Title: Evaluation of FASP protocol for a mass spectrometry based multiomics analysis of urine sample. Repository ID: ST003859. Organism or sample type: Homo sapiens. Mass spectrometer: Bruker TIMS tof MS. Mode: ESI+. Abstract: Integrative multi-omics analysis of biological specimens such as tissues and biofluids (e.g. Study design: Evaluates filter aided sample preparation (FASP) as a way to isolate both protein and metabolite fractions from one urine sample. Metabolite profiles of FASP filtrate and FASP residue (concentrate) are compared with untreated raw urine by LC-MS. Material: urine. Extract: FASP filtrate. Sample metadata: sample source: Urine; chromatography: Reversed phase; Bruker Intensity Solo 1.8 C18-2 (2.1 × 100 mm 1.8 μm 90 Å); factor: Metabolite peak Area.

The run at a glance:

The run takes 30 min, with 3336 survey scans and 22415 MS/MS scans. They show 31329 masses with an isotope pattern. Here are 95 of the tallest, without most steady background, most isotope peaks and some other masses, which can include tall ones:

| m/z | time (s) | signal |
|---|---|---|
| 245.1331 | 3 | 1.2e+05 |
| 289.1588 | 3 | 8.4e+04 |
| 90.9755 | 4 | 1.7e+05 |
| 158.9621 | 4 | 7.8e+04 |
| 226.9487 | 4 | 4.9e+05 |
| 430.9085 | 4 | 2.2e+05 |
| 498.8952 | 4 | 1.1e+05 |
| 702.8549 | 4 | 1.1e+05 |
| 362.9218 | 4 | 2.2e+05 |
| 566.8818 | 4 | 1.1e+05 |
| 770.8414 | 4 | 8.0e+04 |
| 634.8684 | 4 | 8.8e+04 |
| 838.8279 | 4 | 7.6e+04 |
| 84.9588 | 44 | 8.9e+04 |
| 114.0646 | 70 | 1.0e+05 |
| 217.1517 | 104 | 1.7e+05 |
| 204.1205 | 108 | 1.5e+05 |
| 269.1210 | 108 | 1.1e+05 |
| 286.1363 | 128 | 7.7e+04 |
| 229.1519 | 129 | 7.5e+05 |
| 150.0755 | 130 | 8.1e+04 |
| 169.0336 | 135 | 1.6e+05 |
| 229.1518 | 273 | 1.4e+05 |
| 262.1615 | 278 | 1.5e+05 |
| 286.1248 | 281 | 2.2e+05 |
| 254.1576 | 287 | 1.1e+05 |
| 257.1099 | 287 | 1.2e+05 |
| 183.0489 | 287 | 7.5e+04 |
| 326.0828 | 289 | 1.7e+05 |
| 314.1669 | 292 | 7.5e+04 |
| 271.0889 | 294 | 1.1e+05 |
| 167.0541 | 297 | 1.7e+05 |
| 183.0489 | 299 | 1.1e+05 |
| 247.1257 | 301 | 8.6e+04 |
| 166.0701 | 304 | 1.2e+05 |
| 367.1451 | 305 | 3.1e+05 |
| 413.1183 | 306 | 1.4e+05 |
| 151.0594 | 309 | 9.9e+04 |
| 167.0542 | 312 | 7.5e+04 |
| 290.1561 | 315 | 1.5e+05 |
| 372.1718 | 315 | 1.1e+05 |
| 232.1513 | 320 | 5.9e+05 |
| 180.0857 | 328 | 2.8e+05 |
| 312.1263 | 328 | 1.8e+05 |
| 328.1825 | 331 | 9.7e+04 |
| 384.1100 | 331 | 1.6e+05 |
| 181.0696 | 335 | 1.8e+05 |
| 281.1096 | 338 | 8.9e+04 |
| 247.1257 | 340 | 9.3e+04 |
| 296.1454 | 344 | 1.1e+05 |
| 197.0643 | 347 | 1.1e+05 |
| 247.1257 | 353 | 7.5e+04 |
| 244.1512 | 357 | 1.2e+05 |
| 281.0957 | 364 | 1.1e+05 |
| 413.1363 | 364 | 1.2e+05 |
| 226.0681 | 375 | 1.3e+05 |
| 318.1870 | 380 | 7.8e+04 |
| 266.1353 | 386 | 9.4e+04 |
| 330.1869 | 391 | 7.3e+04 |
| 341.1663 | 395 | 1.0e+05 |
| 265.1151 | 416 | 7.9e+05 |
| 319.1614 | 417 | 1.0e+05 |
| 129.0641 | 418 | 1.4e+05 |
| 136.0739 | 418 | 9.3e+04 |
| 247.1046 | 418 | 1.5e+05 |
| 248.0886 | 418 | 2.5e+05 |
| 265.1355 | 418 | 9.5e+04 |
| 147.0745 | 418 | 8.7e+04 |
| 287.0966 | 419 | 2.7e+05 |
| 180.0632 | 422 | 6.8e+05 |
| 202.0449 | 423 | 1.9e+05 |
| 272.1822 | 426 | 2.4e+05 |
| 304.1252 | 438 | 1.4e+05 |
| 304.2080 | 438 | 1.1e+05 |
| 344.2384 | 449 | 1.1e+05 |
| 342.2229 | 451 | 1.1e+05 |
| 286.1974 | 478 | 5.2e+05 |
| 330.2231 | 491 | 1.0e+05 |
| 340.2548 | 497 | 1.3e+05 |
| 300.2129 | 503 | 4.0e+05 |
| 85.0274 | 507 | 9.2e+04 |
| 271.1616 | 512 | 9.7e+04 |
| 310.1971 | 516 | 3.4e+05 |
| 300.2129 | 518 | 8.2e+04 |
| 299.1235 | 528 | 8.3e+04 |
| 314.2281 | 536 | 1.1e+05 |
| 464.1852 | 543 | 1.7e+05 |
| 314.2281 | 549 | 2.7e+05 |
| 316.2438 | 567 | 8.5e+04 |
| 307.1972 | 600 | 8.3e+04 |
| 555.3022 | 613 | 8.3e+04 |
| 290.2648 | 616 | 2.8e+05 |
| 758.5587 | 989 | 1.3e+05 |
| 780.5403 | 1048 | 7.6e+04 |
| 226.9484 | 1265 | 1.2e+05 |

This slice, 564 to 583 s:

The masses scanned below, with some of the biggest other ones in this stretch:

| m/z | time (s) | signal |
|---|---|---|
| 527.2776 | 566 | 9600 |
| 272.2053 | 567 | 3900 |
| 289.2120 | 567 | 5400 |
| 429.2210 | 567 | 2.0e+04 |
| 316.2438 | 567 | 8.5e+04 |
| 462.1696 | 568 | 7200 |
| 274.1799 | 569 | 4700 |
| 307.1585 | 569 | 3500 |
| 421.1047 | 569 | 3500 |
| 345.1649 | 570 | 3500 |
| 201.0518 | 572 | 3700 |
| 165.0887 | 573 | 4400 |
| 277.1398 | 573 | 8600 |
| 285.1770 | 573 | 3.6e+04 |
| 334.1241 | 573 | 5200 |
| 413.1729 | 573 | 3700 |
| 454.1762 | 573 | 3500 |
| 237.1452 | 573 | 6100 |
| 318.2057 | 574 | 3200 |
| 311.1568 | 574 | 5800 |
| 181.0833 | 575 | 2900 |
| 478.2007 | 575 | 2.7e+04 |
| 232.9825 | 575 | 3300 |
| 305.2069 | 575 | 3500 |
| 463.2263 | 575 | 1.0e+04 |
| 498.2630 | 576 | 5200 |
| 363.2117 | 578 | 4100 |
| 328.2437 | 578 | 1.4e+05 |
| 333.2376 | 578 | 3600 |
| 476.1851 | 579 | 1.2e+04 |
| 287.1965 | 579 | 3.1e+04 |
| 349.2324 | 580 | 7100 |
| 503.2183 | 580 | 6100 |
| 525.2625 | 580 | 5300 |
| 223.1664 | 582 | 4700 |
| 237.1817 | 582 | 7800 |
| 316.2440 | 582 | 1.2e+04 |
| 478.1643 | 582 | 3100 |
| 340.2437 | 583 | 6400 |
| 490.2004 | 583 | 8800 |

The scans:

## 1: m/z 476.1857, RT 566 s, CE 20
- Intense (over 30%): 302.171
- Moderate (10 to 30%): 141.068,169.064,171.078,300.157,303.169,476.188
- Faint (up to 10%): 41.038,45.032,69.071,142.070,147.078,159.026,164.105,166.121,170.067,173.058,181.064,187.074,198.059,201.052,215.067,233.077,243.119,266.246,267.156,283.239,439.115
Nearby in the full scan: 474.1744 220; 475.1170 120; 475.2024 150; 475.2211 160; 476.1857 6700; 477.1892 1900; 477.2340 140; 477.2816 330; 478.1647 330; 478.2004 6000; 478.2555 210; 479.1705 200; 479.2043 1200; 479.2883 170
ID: Tentative formulas, best first: C22H31NNaO9+, score 0.14. Neutral losses: C6H8O6 to 300.157. Low-mass fragments fit 69.071 C5H9+, 45.032 C2H5O+.

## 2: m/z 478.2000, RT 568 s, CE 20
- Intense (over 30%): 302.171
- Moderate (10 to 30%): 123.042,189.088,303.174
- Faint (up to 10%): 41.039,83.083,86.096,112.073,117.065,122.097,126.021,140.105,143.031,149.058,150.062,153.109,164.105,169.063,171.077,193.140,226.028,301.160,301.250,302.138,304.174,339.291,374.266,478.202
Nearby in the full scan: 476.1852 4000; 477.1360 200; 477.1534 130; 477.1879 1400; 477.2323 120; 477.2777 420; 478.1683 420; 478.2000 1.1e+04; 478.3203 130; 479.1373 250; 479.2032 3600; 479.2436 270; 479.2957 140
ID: The ion is C24H32NO9+.
Fragment ions: m/z 41.039 C3H5+ | m/z 86.096 C5H12N+ | m/z 123.042 C7H7O2+ | m/z 140.105 C8H14NO+ | m/z 164.105 C10H14NO+ | m/z 169.063 C12H9O+ | m/z 189.088 C12H13O2+ | m/z 302.138 C17H20NO4+ | m/z 478.202 C24H32NO9+ (precursor)

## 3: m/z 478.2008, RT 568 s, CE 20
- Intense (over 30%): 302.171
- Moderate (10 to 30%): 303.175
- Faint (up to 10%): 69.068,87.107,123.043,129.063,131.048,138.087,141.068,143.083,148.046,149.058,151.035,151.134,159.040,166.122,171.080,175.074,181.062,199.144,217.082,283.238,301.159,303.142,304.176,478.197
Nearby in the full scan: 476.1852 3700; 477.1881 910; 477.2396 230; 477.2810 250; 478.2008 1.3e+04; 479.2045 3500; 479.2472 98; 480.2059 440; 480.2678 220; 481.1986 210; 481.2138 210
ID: The ion is C24H32NO9+.
Fragment ions: m/z 131.048 C9H7O+ | m/z 143.083 C11H11+ | m/z 171.080 C12H11O+ | m/z 301.159 C22H21O+

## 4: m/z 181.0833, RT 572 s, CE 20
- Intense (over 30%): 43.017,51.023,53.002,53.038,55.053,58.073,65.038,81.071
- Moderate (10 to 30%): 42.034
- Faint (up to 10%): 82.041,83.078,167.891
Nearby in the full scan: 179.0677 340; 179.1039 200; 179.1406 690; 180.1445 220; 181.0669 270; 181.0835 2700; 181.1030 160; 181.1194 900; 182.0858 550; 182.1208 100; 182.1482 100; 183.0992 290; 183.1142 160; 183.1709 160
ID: Likely formula C10H12O3 ([M+H]+, ion C10H13O3+). This scan alone may not settle the call.
Possible structures for C10H12O3 [M+H]+ (probability): Anisyl acetate, COc1ccc(COC(C)=O)cc1, p=37% | other, p=63%
Fragment ions: m/z 43.017 C2H3O+ | m/z 51.023 C4H3+ | m/z 53.002 C3HO+ | m/z 53.038 C4H5+ | m/z 55.053 C4H7+ | m/z 65.038 C5H5+ | m/z 81.071 C6H9+

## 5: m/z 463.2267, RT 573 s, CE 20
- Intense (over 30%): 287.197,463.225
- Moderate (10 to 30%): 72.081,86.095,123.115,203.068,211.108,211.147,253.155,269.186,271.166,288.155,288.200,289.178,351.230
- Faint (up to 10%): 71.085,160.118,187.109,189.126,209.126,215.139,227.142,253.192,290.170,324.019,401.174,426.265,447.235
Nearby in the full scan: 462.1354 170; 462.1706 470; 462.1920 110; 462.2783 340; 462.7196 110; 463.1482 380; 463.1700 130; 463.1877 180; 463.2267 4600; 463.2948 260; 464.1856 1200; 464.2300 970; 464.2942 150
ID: Neutral losses: C6H8O6 to 287.197. Low-mass fragments fit 86.095 C5H12N+, 72.081 C4H10N+, 71.085 C5H11+. Possible markers: 86.095 (leucine or isoleucine immonium).

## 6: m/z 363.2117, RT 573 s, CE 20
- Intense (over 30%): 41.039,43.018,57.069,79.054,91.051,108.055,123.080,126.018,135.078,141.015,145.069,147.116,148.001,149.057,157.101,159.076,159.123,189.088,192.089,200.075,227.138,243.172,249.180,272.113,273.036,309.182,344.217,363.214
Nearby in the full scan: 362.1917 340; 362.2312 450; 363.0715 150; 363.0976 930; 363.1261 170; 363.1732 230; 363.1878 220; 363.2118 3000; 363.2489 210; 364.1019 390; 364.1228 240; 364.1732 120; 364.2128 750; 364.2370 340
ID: Ion formula probably C21H31O5+. This scan alone may not settle the call.

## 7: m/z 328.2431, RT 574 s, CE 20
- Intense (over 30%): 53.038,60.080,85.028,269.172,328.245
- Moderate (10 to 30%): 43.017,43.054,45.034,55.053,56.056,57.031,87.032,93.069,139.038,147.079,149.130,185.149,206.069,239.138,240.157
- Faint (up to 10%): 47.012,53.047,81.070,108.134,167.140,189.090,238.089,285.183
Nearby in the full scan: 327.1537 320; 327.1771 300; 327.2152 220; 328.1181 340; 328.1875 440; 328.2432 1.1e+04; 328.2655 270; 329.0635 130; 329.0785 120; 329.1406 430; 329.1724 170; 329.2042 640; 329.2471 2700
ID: Ion formula probably C18H34NO4+.
Fragment ions: m/z 43.017 C2H3O+ | m/z 43.054 C3H7+ | m/z 45.034 C2H5O+ | m/z 47.012 CH3O2+ | m/z 53.038 C4H5+ | m/z 55.053 C4H7+ | m/z 60.080 C3H10N+ | m/z 81.070 C6H9+ | m/z 85.028 C4H5O2+ | m/z 93.069 C7H9+ | m/z 139.038 C7H7O3+ | m/z 147.079 C10H11O+ | m/z 149.130 C11H17+ | m/z 240.157 C13H22NO3+ loss of C5H12O | m/z 269.172 C15H25O4+ loss of C3H9N | m/z 328.245 C18H34NO4+ (precursor)

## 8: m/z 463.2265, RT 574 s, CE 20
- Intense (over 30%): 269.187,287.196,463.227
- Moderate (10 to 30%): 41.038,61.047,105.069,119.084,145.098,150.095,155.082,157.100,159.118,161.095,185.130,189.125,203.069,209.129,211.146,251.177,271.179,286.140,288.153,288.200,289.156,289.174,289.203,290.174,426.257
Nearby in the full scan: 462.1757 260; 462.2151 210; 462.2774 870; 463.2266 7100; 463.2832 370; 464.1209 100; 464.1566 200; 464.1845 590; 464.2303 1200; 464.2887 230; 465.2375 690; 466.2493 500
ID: Ion formula probably C25H35O8+. This scan alone may not settle the call.
Fragment ions: m/z 41.038 C3H5+ | m/z 105.069 C8H9+ | m/z 119.084 C9H11+ | m/z 157.100 C12H13+ | m/z 161.095 C11H13O+ | m/z 185.130 C14H17+ | m/z 189.125 C13H17O+ | m/z 203.069 C12H11O3+ | m/z 209.129 C16H17+ | m/z 211.146 C16H19+ | m/z 251.177 C19H23+ | m/z 269.187 C19H25O+ | m/z 287.196 C19H27O2+ | m/z 463.227 C25H35O8+ (precursor)

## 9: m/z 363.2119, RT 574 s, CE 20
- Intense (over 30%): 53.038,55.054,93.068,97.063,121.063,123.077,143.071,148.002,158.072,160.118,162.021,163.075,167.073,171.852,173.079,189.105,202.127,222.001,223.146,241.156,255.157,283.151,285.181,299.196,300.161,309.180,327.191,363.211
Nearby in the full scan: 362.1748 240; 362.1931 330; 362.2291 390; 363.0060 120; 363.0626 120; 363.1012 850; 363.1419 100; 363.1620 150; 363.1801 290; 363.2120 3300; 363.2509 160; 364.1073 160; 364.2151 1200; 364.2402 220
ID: Ion formula probably C21H31O5+. This scan alone may not settle the call.

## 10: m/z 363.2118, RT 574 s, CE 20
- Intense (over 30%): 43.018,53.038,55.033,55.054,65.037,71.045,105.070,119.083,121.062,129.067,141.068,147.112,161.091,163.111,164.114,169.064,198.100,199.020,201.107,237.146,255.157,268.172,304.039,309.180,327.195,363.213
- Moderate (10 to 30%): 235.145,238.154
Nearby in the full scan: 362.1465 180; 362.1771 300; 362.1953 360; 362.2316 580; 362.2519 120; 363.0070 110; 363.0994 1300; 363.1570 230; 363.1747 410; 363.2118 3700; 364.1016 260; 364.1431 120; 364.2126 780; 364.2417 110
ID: The ion is C21H31O5+. This scan alone may not settle the call.
Possible structures for C21H30O5 [M+H]+ (probability): 18-hydroxycorticosterone, CC12CCC(=O)C=C1CCC1C2C(O)CC2(CO)C(C(=O)CO)CCC12, p=21% | CC12CCC(=O)C=C1CCC1C2C(=O)CC2(C)C1CCC2(O)C(O)CO, p=8% | CC12CCC(=O)C=C1CCC1C2C(O)CC2(C=O)C(C(O)CO)CCC12, p=5% | CC12CCC(=O)C=C1CCC1C2C(O)CC2(C)C1CCC21OC1(O)CO, p=4% | Hydrocortisone, CC12CCC(=O)C=C1CCC1C2C(O)CC2(C)C1CCC2(O)C(=O)CO, p=3% | other, p=59%
Fragment ions: m/z 43.018 C2H3O+ | m/z 53.038 C4H5+ | m/z 55.054 C4H7+ | m/z 65.037 C5H5+ | m/z 105.070 C8H9+ | m/z 119.083 C9H11+ | m/z 121.062 C8H9O+ | m/z 141.068 C11H9+ | m/z 163.111 C11H15O+ | m/z 169.064 C12H9O+ | m/z 235.145 C18H19+ | m/z 237.146 C14H21O3+ | m/z 255.157 C14H23O4+ | m/z 309.180 C21H25O2+ loss of 3 H2O | m/z 327.195 C21H27O3+ loss of 2 H2O | m/z 363.213 C21H31O5+ (precursor)

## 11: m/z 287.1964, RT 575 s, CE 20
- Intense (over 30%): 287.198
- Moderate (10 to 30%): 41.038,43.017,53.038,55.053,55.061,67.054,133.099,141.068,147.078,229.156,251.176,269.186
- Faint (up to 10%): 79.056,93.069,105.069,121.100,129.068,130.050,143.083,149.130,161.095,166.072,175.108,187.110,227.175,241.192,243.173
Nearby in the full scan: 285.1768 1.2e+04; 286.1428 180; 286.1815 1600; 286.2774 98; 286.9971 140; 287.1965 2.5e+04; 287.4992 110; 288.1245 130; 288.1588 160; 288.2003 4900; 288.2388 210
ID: Likely formula C19H26O2 ([M+H]+, ion C19H27O2+). This scan alone may not settle the call.
Possible structures for C19H26O2 [M+H]+ (probability): CC12CCCC1C1CC(=O)C3=CC(=O)CCC3(C)C1CC2, p=6% | CC12CCC3C(=C1CCC2=O)CCC1CC(=O)CCC13C, p=6% | CC12CCC3C(C(=O)C=C4CCCCC43C)C1CC(=O)C2, p=6% | CC1=C2CCC3C(CC(=O)C4CC(=O)CCC43C)C2CC1, p=5% | CC12CCC3C(CC(=O)C4CC=CCC43C)C1CCC2=O, p=5% | other, p=72%
Fragment ions: m/z 41.038 C3H5+ | m/z 43.017 C2H3O+ | m/z 53.038 C4H5+ | m/z 55.053 C4H7+ | m/z 67.054 C5H7+ | m/z 79.056 C6H7+ | m/z 93.069 C7H9+ | m/z 105.069 C8H9+ | m/z 121.100 C9H13+ | m/z 129.068 C10H9+ | m/z 133.099 C10H13+ | m/z 141.068 C11H9+ | m/z 143.083 C11H11+ | m/z 147.078 C10H11O+ | m/z 149.130 C11H17+ | m/z 161.095 C11H13O+ | m/z 187.110 C13H15O+ | m/z 229.156 C16H21O+ loss of C3H6O | m/z 241.192 C18H25+ loss of CH2O2 | m/z 243.173 C17H23O+ loss of C2H4O | m/z 251.176 C19H23+ loss of 2 H2O | m/z 269.186 C19H25O+ loss of H2O | m/z 287.198 C19H27O2+ (precursor)

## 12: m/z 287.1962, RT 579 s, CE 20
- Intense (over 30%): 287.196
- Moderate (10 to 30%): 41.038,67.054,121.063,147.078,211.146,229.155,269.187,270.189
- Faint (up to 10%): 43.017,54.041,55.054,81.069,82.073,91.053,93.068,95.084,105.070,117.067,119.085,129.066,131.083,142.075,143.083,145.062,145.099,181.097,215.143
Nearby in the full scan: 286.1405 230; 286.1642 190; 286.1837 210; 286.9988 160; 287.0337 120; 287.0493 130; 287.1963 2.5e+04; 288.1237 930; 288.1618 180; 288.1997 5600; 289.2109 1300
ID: Likely formula C19H26O2 ([M+H]+, ion C19H27O2+). This scan alone may not settle the call.
Possible structures for C19H26O2 [M+H]+ (probability): CC12CCCC1C1C(=O)C=C3CC(=O)CCC3(C)C1CC2, p=7% | CC12CCC3C(C(=O)C=C4CCCCC43C)C1CC(=O)C2, p=5% | other, p=88%
Fragment ions: m/z 41.038 C3H5+ | m/z 43.017 C2H3O+ | m/z 55.054 C4H7+ | m/z 67.054 C5H7+ | m/z 81.069 C6H9+ | m/z 91.053 C7H7+ | m/z 93.068 C7H9+ | m/z 95.084 C7H11+ | m/z 105.070 C8H9+ | m/z 119.085 C9H11+ | m/z 121.063 C8H9O+ | m/z 143.083 C11H11+ | m/z 145.062 C10H9O+ | m/z 145.099 C11H13+ | m/z 147.078 C10H11O+ | m/z 211.146 C16H19+ loss of C3H8O2 | m/z 215.143 C15H19O+ loss of C4H8O | m/z 229.155 C16H21O+ loss of C3H6O | m/z 269.187 C19H25O+ loss of H2O | m/z 287.196 C19H27O2+ (precursor)

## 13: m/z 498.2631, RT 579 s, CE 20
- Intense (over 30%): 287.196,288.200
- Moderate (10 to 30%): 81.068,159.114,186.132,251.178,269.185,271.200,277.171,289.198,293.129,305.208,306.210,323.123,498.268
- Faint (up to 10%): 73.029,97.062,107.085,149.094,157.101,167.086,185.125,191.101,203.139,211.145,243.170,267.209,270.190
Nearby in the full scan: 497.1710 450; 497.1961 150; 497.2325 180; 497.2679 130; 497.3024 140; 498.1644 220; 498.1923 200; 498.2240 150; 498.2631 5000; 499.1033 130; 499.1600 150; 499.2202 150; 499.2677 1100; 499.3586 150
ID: Ion formula probably C25H40NO9+. This scan alone may not settle the call.

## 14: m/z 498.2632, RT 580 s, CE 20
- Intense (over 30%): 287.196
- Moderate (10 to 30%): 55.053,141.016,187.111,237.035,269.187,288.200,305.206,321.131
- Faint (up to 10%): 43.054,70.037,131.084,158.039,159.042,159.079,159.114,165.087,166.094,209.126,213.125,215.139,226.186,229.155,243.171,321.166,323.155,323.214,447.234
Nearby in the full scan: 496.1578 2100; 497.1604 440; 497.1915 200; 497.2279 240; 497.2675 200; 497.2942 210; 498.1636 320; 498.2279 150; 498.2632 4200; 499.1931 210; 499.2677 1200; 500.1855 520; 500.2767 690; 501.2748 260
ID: Likely formula C25H36O9 ([M+NH4]+, ion C25H40NO9+). This scan alone may not settle the call.
Possible structures for C25H36O9 [M+NH4]+ (probability): 11-Oxo-androsterone glucuronide, CC12CC(=O)C3C(CCC4CC(OC5OC(C(=O)O)C(O)C(O)C5O)CCC43C)C1CCC2=O, p=23% | CC12C=CC(=O)CC1CCC1(O)C2CCC2(C)C(OC3OC(C(=O)O)C(O)C(O)C3O)CCC21, p=4% | CC12CC(=O)C3C(CCC4CC(OC(=O)C(O)C(O)C(O)C(O)C=O)CCC43C)C1CCC2=O, p=3% | other, p=70%
Fragment ions: m/z 43.054 C3H7+ | m/z 55.053 C4H7+ | m/z 131.084 C10H11+ | m/z 141.016 C6H5O4+ | m/z 159.042 C10H7O2+ | m/z 159.079 C11H11O+ | m/z 187.111 C13H15O+ | m/z 213.125 C15H17O+ | m/z 229.155 C16H21O+ | m/z 243.171 C17H23O+ | m/z 269.187 C19H25O+ | m/z 287.196 C19H27O2+ | m/z 305.206 C19H29O3+ | m/z 321.131 C17H21O6+ | m/z 321.166 C18H25O5+

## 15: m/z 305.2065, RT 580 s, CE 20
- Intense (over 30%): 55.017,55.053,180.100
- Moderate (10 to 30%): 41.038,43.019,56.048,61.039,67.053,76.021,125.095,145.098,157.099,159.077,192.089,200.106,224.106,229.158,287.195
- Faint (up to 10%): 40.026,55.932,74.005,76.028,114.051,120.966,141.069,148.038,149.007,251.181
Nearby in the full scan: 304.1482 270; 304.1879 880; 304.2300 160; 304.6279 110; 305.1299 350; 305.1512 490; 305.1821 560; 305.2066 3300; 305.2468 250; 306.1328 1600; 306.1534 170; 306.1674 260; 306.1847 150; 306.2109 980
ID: Elutes with scan 14, which has this ion among its fragments, so it may be a piece broken off in the ion source. Going by this scan only: The ion is C19H29O3+. This scan alone may not settle the call.
Possible structures for C19H28O3 [M+H]+ (probability): 7a hydroxy dhea, CC12CCC3C(C(O)C=C4CC(O)CCC43C)C1CCC2=O, p=21% | 11-Ketoandrosterone, CC12CC(=O)C3C(CCC4CC(O)CCC43C)C1CCC2=O, p=10% | 4,5-Epoxy-17beta-hydroxy-5-androstan-3-one, CC12CCC3C(CCC45OC4C(=O)CCC35C)C1CCC2O, p=5% | other, p=64%
Fragment ions: m/z 41.038 C3H5+ | m/z 43.019 C2H3O+ | m/z 55.017 C3H3O+ | m/z 55.053 C4H7+ | m/z 67.053 C5H7+ | m/z 125.095 C8H13O+ | m/z 141.069 C11H9+ | m/z 157.099 C12H13+ | m/z 229.158 C16H21O+ loss of C3H8O2

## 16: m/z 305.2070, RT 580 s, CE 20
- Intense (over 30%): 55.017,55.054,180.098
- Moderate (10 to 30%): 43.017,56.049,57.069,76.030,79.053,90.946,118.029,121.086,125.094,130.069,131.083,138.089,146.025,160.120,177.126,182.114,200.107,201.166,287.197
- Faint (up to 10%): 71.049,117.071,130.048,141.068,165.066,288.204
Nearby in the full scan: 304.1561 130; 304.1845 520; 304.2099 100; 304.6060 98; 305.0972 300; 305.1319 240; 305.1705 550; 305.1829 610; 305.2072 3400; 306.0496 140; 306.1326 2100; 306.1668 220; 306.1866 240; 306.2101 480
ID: Comes out with scan 14, whose fragments include this mass, so it may be a piece broken off in the ion source. Without that clue: The ion is C19H29O3+. This scan alone may not settle the call.
Possible structures for C19H28O3 [M+H]+ (probability): 7a hydroxy dhea, CC12CCC3C(C(O)C=C4CC(O)CCC43C)C1CCC2=O, p=21% | 11-Ketoandrosterone, CC12CC(=O)C3C(CCC4CC(O)CCC43C)C1CCC2=O, p=10% | 4,5-Epoxy-17beta-hydroxy-5-androstan-3-one, CC12CCC3C(CCC45OC4C(=O)CCC35C)C1CCC2O, p=5% | other, p=64%
Fragment ions: m/z 43.017 C2H3O+ | m/z 55.017 C3H3O+ | m/z 55.054 C4H7+ | m/z 57.069 C4H9+ | m/z 71.049 C4H7O+ | m/z 79.053 C6H7+ | m/z 117.071 C9H9+ | m/z 121.086 C5H13O3+ | m/z 125.094 C8H13O+ | m/z 131.083 C10H11+ | m/z 141.068 C11H9+ | m/z 177.126 C12H17O+ | m/z 287.197 C19H27O2+ loss of H2O

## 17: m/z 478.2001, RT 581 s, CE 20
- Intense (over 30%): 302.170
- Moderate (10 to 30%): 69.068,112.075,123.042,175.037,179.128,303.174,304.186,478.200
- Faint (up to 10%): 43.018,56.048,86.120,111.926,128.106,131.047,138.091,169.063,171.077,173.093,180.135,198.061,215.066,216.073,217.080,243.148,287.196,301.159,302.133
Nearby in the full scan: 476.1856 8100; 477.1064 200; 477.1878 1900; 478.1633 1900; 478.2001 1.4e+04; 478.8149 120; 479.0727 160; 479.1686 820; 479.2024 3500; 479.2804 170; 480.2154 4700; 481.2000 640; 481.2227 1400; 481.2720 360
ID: Ion formula probably C24H32NO9+.
Fragment ions: m/z 69.068 C5H9+ | m/z 112.075 C6H10NO+ | m/z 123.042 C7H7O2+ | m/z 169.063 C12H9O+ | m/z 175.037 C10H7O3+ | m/z 179.128 C8H19O4+ | m/z 287.196 C19H27O2+ | m/z 478.200 C24H32NO9+ (precursor)

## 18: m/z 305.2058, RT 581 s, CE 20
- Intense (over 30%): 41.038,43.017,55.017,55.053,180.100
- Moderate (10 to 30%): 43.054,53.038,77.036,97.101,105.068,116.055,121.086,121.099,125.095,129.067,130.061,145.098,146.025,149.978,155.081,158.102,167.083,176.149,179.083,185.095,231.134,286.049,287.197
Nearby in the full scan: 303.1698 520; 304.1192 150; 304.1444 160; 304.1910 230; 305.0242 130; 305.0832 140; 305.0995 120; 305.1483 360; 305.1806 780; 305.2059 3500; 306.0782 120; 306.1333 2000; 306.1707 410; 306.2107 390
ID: Comes out with scan 14, which has this ion among its fragments, so it may be a piece formed before the scan. Going by this scan only: The ion is C19H29O3+. This scan alone may not settle the call.
Possible structures for C19H28O3 [M+H]+ (probability): 7a hydroxy dhea, CC12CCC3C(C(O)C=C4CC(O)CCC43C)C1CCC2=O, p=21% | 11-Ketoandrosterone, CC12CC(=O)C3C(CCC4CC(O)CCC43C)C1CCC2=O, p=10% | 4,5-Epoxy-17beta-hydroxy-5-androstan-3-one, CC12CCC3C(CCC45OC4C(=O)CCC35C)C1CCC2O, p=5% | other, p=64%
Fragment ions: m/z 41.038 C3H5+ | m/z 43.017 C2H3O+ | m/z 43.054 C3H7+ | m/z 53.038 C4H5+ | m/z 55.017 C3H3O+ | m/z 55.053 C4H7+ | m/z 77.036 C6H5+ | m/z 97.101 C7H13+ | m/z 105.068 C8H9+ | m/z 121.086 C5H13O3+ | m/z 125.095 C8H13O+ | m/z 167.083 C13H11+ | m/z 231.134 C15H19O2+ loss of C4H10O | m/z 287.197 C19H27O2+ loss of H2O

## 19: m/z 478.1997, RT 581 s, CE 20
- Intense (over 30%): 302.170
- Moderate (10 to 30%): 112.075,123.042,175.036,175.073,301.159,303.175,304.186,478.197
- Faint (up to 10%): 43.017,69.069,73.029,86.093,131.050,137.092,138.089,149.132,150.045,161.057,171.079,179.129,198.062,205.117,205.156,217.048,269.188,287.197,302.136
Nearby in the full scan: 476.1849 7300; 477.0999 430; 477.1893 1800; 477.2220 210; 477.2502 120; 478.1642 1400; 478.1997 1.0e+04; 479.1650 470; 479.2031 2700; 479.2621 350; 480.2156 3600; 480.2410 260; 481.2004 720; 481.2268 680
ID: Ion formula probably C24H32NO9+.
Fragment ions: m/z 43.017 C2H3O+ | m/z 69.069 C5H9+ | m/z 112.075 C6H10NO+ | m/z 123.042 C7H7O2+ | m/z 131.050 C9H7O+ | m/z 149.132 C11H17+ | m/z 161.057 C10H9O2+ | m/z 171.079 C12H11O+ | m/z 175.073 C11H11O2+ | m/z 217.048 C12H9O4+ | m/z 269.188 C19H25O+ | m/z 287.197 C19H27O2+ | m/z 301.159 C22H21O+ | m/z 302.136 C17H20NO4+

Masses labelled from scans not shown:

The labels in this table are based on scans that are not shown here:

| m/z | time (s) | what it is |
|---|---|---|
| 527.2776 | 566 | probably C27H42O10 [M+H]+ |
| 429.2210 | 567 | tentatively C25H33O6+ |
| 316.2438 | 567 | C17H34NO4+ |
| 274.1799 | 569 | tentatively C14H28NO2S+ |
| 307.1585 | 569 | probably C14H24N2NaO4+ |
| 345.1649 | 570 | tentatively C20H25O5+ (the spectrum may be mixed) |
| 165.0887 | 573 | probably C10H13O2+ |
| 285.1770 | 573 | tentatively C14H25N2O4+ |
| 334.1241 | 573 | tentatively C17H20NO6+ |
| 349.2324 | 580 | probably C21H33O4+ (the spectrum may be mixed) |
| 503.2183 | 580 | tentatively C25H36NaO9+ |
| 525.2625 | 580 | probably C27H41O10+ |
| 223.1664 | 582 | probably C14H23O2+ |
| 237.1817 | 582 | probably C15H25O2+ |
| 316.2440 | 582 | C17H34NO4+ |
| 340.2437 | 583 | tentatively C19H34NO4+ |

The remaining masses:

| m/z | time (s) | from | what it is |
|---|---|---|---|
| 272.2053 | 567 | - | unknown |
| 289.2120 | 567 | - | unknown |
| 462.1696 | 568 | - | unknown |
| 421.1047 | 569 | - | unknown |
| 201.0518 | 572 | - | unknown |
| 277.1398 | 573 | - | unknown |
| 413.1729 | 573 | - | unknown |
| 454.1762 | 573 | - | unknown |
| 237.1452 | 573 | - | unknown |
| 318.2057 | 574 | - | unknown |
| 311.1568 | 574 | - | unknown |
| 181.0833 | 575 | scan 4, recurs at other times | probably C10H12O3 [M+H]+ (perhaps background, or a peak's tail) |
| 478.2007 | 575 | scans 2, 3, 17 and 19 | C24H32NO9+ |
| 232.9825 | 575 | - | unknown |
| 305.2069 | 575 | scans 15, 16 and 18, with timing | C19H29O3+, probably an in-source fragment of the molecule that gives 498.2630 (C25H36O9) |
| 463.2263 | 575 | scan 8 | tentatively C25H35O8+ |
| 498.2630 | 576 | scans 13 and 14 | probably C25H36O9 [M+NH4]+ |
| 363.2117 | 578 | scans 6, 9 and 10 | tentatively C21H31O5+ |
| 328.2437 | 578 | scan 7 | tentatively C18H34NO4+ |
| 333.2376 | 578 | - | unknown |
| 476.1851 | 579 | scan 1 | unknown |
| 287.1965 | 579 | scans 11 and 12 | probably C19H26O2 [M+H]+ |
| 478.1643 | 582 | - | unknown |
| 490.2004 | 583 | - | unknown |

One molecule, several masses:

- At 576 s, 2 masses probably come from one molecule, C25H36O9: 498.2630 [M+NH4]+ and 305.2069 fragment.